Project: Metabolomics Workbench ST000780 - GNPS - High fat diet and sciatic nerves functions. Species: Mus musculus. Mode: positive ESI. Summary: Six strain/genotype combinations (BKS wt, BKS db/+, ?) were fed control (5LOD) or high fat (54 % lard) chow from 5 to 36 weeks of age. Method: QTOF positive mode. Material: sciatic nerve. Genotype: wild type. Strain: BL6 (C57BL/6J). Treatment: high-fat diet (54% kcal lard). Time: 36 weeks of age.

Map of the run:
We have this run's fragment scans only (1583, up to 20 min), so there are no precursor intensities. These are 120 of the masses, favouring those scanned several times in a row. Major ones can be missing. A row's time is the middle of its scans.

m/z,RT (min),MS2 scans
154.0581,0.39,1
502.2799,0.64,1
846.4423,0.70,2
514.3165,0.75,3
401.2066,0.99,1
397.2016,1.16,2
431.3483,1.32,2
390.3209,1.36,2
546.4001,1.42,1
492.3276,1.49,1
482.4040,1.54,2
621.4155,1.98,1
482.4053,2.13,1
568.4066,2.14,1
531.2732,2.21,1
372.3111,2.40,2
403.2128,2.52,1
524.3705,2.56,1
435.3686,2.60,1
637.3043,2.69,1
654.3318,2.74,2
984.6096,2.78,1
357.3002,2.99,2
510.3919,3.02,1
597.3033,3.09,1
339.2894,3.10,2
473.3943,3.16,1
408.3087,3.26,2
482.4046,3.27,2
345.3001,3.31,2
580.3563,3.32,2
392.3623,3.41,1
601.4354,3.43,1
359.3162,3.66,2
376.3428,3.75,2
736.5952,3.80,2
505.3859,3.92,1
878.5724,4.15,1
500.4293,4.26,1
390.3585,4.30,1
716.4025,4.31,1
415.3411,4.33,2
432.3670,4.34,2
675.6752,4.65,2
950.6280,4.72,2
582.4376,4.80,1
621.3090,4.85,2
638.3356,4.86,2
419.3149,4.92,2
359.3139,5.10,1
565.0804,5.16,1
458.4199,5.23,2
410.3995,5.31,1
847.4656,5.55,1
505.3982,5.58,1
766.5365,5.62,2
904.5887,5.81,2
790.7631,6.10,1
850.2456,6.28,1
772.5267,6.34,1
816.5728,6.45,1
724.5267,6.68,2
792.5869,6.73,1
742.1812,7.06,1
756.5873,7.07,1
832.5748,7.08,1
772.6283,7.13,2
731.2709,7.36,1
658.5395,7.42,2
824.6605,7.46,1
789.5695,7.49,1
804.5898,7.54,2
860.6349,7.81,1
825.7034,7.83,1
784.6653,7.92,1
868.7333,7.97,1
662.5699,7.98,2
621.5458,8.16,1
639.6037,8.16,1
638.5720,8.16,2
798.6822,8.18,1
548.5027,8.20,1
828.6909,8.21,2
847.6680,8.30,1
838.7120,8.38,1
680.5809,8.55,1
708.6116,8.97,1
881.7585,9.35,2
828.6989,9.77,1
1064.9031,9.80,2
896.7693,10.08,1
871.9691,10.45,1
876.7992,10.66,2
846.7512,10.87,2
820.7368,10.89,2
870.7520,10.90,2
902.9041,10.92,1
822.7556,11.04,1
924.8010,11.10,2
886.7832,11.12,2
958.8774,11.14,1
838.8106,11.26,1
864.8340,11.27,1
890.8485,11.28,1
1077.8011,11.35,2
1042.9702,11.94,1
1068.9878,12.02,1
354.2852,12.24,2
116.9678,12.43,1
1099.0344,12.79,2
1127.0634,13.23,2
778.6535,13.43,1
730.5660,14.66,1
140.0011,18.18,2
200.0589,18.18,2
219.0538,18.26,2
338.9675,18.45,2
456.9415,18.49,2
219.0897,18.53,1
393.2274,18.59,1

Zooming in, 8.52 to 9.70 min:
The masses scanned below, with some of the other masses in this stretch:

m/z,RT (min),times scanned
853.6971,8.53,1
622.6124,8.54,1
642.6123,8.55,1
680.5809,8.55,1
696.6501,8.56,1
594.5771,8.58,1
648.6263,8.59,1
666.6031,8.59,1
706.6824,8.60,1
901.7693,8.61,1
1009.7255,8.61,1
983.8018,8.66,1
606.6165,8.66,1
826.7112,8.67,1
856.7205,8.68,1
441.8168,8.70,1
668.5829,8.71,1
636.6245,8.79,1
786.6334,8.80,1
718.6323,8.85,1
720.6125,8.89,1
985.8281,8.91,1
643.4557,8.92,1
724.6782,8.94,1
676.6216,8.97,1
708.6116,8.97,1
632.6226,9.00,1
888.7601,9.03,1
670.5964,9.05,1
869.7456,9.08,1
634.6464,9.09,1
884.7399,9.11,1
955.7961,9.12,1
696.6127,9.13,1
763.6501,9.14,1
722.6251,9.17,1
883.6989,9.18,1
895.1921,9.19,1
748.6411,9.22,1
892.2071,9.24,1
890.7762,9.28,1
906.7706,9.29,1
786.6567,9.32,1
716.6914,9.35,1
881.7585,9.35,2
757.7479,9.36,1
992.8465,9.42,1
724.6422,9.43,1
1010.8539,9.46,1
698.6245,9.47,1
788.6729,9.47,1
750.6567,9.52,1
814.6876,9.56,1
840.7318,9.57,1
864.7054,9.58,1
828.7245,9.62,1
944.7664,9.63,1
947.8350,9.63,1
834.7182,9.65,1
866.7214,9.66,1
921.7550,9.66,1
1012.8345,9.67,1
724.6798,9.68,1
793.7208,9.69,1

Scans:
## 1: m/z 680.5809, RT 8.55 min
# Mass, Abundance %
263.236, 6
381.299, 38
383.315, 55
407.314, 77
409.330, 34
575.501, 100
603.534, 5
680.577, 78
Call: Ion C41H78NO6+, likely [M+NH4]+ of C41H74O6; structure open. Confidence 1.00.
Annotated peaks:
263.236 C18H31O+
381.299 C23H41O4+
383.315 C23H43O4+
407.314 C25H43O4+
409.330 C25H45O4+
575.501 C37H67O4+
603.534 C39H71O4+
680.577 C41H78NO6+ (precursor)

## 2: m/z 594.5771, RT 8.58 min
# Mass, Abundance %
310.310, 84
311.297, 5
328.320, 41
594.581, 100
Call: Ion C38H76NO3+, likely [M+H]+ of C38H75NO3; structure open. Confidence 0.98.
Annotated peaks:
310.310 C20H40NO+
311.297 C20H39O2+
328.320 C20H42NO2+
594.581 C38H76NO3+ (precursor)
Chance of each structure for C38H75NO3 [M+H]+:
2-(octadecanoylamino)ethyl octadecanoate, CCCCCCCCCCCCCCCCCC(=O)NCCOC(=O)CCCCCCCCCCCCCCCCC: 18%
N-(2-hydroxyethyl)-N-octadecanoyloctadecanamide, CCCCCCCCCCCCCCCCCC(=O)N(CCO)C(=O)CCCCCCCCCCCCCCCCC: 3%
none of these: 79%

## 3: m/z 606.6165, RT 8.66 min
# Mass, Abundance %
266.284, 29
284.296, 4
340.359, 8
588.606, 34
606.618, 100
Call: Composition C40H80NO2+; not identified further. Confidence 1.00. Likely class: Sphingolipids.
Annotated peaks:
266.284 C18H36N+
284.296 C18H38NO+
340.359 C22H46NO+
588.606 C40H78NO+
606.618 C40H80NO2+ (precursor)

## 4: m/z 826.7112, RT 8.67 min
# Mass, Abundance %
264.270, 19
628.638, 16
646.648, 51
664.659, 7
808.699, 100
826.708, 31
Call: Ion C49H96NO8+, likely [M+H]+ of C49H95NO8; structure open. Confidence 0.99.
Annotated peaks:
264.270 C18H34N+
628.638 C43H82NO+
646.648 C43H84NO2+
664.659 C43H86NO3+
808.699 C49H94NO7+
826.708 C49H96NO8+ (precursor)

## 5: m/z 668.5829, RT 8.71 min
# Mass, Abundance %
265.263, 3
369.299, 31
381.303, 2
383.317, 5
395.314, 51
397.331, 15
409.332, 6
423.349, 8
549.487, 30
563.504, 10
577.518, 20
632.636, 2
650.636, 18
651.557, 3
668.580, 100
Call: Ion formula probably C40H78NO6+.
Annotated peaks:
369.299 C22H41O4+
383.317 C23H43O4+
395.314 C24H43O4+
397.331 C24H45O4+
409.332 C25H45O4+
423.349 C26H47O4+
549.487 C35H65O4+
563.504 C36H67O4+
577.518 C37H69O4+
651.557 C40H75O6+
668.580 C40H78NO6+ (precursor)

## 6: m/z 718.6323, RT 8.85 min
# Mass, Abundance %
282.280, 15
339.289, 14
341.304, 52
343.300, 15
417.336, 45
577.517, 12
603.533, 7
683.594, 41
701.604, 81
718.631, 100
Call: diacylglycerol; DG 18:0_24:4; C45H80O5; [M+NH4]+. Double-bond positions are not determined.
Annotated peaks:
282.280 C18H36NO+
339.289 C21H39O3+
341.304 C21H41O3+
343.300 C24H39O+
417.336 C27H45O3+
577.517 C37H69O4+
603.533 C39H71O4+
683.594 C45H79O4+
701.604 C45H81O5+
718.631 C45H84NO5+ (precursor)

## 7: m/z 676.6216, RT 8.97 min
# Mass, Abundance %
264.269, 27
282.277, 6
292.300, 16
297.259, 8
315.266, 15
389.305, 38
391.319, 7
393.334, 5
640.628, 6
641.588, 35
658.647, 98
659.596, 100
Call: Composition C43H82NO4+; not identified further. Confidence 0.99. Likely class: Glycerolipids.
Annotated peaks:
264.269 C18H34N+
292.300 C20H38N+
297.259 C22H33+
315.266 C22H35O+
391.319 C25H43O3+
393.334 C25H45O3+
641.588 C43H77O3+
659.596 C43H79O4+

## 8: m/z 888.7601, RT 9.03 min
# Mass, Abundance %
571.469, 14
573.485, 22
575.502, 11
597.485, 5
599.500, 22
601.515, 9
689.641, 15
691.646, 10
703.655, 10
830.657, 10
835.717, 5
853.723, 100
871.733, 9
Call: Ion C55H102NO7+, likely [M+NH4]+ of C55H98O7; structure open. Confidence 0.90.
Annotated peaks:
571.469 C37H63O4+
573.485 C37H65O4+
575.502 C37H67O4+
599.500 C39H67O4+
601.515 C39H69O4+
689.641 C45H85O4+
703.655 C46H87O4+
835.717 C55H95O5+
853.723 C55H97O6+
871.733 C55H99O7+

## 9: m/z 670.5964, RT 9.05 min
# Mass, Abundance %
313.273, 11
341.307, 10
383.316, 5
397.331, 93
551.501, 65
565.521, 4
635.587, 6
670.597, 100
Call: Ion C40H80NO6+, likely [M+NH4]+ of C40H76O6; structure open. Confidence 0.95.
Annotated peaks:
313.273 C19H37O3+
341.307 C21H41O3+
383.316 C23H43O4+
397.331 C24H45O4+
551.501 C35H67O4+
565.521 C36H69O4+
670.597 C40H80NO6+ (precursor)

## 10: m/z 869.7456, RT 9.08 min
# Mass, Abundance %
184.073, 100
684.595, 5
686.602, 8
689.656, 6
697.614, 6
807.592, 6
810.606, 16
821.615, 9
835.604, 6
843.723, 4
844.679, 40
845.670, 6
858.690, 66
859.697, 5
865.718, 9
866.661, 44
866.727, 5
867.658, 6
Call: Fragments are those of a sphingomyelin. Mass fits SM 46:2;O2, C51H101N2O6P, as [M+H]+. Only the total of carbons and double bonds is known.
Annotated peaks:
184.073 C5H15NO4P+

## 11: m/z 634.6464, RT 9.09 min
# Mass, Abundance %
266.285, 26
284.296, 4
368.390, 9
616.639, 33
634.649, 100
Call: Composition C42H84NO2+; not identified further. Confidence 1.00.
Annotated peaks:
266.285 C18H36N+
284.296 C18H38NO+
368.390 C24H50NO+
616.639 C42H82NO+
634.649 C42H84NO2+ (precursor)

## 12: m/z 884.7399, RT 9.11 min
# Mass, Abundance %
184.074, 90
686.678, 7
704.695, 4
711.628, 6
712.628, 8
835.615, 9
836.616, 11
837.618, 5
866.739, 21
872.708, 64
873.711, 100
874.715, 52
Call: [M+H]+ of PC O-44:2, C52H102NO7P (rule-based lipid annotation). Sum composition; the individual chains are not resolved.
Annotated peaks:
184.074 C5H15NO4P+
686.678 C46H88NO2+
866.739 C52H101NO6P+

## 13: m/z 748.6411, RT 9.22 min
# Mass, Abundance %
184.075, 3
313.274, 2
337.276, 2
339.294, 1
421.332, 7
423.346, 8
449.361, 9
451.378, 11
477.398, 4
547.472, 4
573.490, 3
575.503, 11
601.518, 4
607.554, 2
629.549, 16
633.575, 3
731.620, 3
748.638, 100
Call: Precursor ion composition C46H86NO6+; no structure assigned.
Annotated peaks:
184.075 C12H10NO+
313.274 C19H37O3+
421.332 C26H45O4+
423.346 C26H47O4+
449.361 C28H49O4+
451.378 C28H51O4+
547.472 C35H63O4+
573.490 C37H65O4+
575.503 C37H67O4+
601.518 C39H69O4+
629.549 C41H73O4+
731.620 C46H83O6+
748.638 C46H86NO6+ (precursor)

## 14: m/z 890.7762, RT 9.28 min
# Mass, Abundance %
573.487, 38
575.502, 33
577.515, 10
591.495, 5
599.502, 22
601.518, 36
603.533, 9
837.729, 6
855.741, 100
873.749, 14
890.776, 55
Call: Ion C55H104NO7+, likely [M+NH4]+ of C55H100O7; structure open. Confidence 0.98.
Annotated peaks:
573.487 C37H65O4+
575.502 C37H67O4+
591.495 C37H67O5+
601.518 C39H69O4+
603.533 C39H71O4+
837.729 C55H97O5+
855.741 C55H99O6+
873.749 C55H101O7+
890.776 C55H104NO7+ (precursor)

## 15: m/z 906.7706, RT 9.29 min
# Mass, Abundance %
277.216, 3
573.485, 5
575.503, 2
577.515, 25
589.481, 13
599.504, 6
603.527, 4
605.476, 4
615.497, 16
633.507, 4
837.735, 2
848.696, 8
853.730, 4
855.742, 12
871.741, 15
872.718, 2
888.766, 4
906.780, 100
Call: Composition C55H104NO8+; not identified further. Confidence 1.00. Likely class: Glycerolipids.
Annotated peaks:
277.216 C18H29O2+
573.485 C37H65O4+
575.503 C37H67O4+
577.515 C37H69O4+
589.481 C37H65O5+
605.476 C37H65O6+
633.507 C39H69O6+
848.696 C51H94NO8+
853.730 C55H97O6+
871.741 C55H99O7+
888.766 C55H102NO7+
906.780 C55H104NO8+ (precursor)

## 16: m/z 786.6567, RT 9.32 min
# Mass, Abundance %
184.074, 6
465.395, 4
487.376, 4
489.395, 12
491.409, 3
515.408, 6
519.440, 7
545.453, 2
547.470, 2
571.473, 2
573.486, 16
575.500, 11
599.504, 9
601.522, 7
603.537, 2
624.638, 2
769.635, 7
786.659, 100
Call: Lipid: TG 46:5 (C49H84O6, [M+NH4]+). Only the total of carbons and double bonds is known.
Annotated peaks:
465.395 C29H53O4+
487.376 C31H51O4+
489.395 C31H53O4+
491.409 C31H55O4+
515.408 C33H55O4+
519.440 C33H59O4+
545.453 C35H61O4+
547.470 C35H63O4+
571.473 C37H63O4+
573.486 C37H65O4+
575.500 C37H67O4+
599.504 C39H67O4+
601.522 C39H69O4+
603.537 C39H71O4+
769.635 C49H85O6+
786.659 C49H88NO6+ (precursor)

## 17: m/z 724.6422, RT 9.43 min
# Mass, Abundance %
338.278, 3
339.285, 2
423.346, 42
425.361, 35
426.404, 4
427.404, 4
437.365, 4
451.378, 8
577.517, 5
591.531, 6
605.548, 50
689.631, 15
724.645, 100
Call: Composition C44H86NO6+; not identified further. Confidence 0.97.
Annotated peaks:
423.346 C26H47O4+
425.361 C26H49O4+
437.365 C27H49O4+
451.378 C28H51O4+
577.517 C37H69O4+
591.531 C38H71O4+
605.548 C39H73O4+
689.631 C44H83NO4+•
724.645 C44H86NO6+ (precursor)

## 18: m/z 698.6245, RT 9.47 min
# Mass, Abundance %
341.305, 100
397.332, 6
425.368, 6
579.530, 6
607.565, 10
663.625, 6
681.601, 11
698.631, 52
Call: Composition C42H84NO6+; not identified further. Confidence 0.95.
Annotated peaks:
341.305 C21H41O3+
397.332 C24H45O4+
607.565 C39H75O4+
681.601 C42H81O6+
698.631 C42H84NO6+ (precursor)

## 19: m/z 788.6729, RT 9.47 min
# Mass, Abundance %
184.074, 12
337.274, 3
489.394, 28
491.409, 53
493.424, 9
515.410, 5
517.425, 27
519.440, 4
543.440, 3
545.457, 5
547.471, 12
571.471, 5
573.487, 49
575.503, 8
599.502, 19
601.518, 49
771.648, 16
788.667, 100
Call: Precursor ion composition C49H90NO6+; no structure assigned.
Annotated peaks:
337.274 C21H37O3+
489.394 C31H53O4+
491.409 C31H55O4+
493.424 C31H57O4+
515.410 C33H55O4+
517.425 C33H57O4+
519.440 C33H59O4+
543.440 C35H59O4+
545.457 C35H61O4+
547.471 C35H63O4+
571.471 C37H63O4+
573.487 C37H65O4+
575.503 C37H67O4+
599.502 C39H67O4+
601.518 C39H69O4+
771.648 C49H87O6+
788.667 C49H90NO6+ (precursor)

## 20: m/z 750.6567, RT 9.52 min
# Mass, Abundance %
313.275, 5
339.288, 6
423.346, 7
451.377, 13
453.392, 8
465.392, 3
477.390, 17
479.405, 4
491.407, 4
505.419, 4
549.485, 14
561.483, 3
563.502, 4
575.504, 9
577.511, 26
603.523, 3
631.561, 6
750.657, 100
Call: Composition C46H88NO6+; not identified further. Confidence 1.00.
Annotated peaks:
313.275 C19H37O3+
339.288 C21H39O3+
423.346 C26H47O4+
451.377 C28H51O4+
453.392 C28H53O4+
465.392 C29H53O4+
491.407 C31H55O4+
549.485 C35H65O4+
563.502 C36H67O4+
575.504 C37H67O4+
577.511 C36H67NO4+•
750.657 C46H88NO6+ (precursor)

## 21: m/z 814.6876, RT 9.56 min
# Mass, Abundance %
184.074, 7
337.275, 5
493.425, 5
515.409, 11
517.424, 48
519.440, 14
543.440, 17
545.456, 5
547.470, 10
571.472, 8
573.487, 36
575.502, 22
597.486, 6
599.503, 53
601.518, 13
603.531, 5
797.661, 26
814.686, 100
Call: [M+NH4]+ of TG 48:5, C51H88O6 (rule-based lipid annotation).
Annotated peaks:
337.275 C21H37O3+
493.425 C31H57O4+
515.409 C33H55O4+
517.424 C33H57O4+
519.440 C33H59O4+
543.440 C35H59O4+
545.456 C35H61O4+
547.470 C35H63O4+
571.472 C37H63O4+
573.487 C37H65O4+
575.502 C37H67O4+
597.486 C39H65O4+
599.503 C39H67O4+
601.518 C39H69O4+
603.531 C39H71O4+
797.661 C51H89O6+
814.686 C51H92NO6+ (precursor)

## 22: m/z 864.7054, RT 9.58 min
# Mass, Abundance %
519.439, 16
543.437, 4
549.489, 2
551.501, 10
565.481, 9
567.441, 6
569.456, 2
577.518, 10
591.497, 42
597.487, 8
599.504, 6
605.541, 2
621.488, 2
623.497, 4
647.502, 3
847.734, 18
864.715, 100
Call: Ion formula probably C55H94NO6+.
Annotated peaks:
519.439 C33H59O4+
543.437 C35H59O4+
549.489 C35H65O4+
551.501 C35H67O4+
565.481 C35H65O5+
567.441 C37H59O4+
569.456 C37H61O4+
577.518 C37H69O4+
591.497 C37H67O5+
597.487 C39H65O4+
599.504 C39H67O4+
621.488 C41H65O4+
647.502 C43H67O4+
864.715 C55H94NO6+ (precursor)

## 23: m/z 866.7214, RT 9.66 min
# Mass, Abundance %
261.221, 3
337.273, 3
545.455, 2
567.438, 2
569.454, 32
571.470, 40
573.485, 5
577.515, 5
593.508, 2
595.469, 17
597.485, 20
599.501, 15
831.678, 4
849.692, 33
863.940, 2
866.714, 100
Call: Level 3: TG 52:7 | C55H92O6 | [M+NH4]+.
Annotated peaks:
261.221 C18H29O+
337.273 C21H37O3+
545.455 C35H61O4+
567.438 C37H59O4+
569.454 C37H61O4+
571.470 C37H63O4+
573.485 C37H65O4+
577.515 C37H69O4+
595.469 C39H63O4+
597.485 C39H65O4+
599.501 C39H67O4+
849.692 C55H93O6+
866.714 C55H96NO6+ (precursor)

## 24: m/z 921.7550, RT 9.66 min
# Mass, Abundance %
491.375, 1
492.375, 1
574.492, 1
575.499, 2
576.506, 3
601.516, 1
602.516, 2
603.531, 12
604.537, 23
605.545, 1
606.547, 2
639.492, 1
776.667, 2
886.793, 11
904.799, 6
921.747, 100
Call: Ion formula probably C57H102NaO7+.
Annotated peaks:
575.499 C35H68NaO4+
605.545 C37H74NaO4+
639.492 C39H68NaO5+
921.747 C57H102NaO7+ (precursor)

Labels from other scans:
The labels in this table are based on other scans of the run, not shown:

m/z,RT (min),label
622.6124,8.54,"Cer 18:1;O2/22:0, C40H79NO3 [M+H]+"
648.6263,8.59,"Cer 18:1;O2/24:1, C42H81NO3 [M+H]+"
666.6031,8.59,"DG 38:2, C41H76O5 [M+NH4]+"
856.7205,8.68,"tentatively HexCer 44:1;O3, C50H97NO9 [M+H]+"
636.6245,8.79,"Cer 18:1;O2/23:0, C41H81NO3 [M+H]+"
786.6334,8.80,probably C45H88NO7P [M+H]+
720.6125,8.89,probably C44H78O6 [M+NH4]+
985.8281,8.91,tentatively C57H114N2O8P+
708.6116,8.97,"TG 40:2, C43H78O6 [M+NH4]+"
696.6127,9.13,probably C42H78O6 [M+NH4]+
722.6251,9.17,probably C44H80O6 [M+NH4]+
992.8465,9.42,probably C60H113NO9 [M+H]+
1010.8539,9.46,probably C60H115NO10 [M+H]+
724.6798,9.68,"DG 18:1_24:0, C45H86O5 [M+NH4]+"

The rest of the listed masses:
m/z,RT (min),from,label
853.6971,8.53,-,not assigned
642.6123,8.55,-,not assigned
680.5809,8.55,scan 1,probably C41H74O6 [M+NH4]+
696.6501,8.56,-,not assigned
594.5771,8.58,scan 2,probably C38H75NO3 [M+H]+
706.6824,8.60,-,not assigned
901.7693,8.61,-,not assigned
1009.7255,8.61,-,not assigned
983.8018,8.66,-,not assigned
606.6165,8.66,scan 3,C40H80NO2+
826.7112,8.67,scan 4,probably C49H95NO8 [M+H]+
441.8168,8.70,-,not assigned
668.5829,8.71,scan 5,tentatively C40H78NO6+
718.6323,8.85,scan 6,"DG 18:0_24:4, C45H80O5 [M+NH4]+"
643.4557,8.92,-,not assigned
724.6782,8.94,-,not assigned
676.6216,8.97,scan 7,C43H82NO4+
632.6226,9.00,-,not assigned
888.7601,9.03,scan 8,probably C55H98O7 [M+NH4]+
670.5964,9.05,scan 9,probably C40H76O6 [M+NH4]+
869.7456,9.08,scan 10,"SM 46:2;O2, C51H101N2O6P [M+H]+"
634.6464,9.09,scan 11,C42H84NO2+
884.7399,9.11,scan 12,"PC O-44:2, C52H102NO7P [M+H]+"
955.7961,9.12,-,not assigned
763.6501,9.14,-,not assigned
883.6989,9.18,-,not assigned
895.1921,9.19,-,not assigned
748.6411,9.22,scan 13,C46H86NO6+
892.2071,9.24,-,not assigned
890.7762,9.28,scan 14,probably C55H100O7 [M+NH4]+
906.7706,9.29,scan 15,C55H104NO8+
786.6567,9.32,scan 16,"TG 46:5, C49H84O6 [M+NH4]+"
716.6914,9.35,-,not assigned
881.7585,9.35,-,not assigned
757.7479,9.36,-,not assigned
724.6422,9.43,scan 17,C44H86NO6+
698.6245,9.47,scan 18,C42H84NO6+
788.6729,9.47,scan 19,C49H90NO6+
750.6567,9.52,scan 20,C46H88NO6+
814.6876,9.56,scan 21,"TG 48:5, C51H88O6 [M+NH4]+"
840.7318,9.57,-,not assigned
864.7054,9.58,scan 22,tentatively C55H94NO6+
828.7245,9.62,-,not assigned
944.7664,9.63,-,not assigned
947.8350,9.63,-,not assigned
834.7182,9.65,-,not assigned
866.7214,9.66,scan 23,"TG 52:7, C55H92O6 [M+NH4]+"
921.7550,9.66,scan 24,tentatively C57H102NaO7+
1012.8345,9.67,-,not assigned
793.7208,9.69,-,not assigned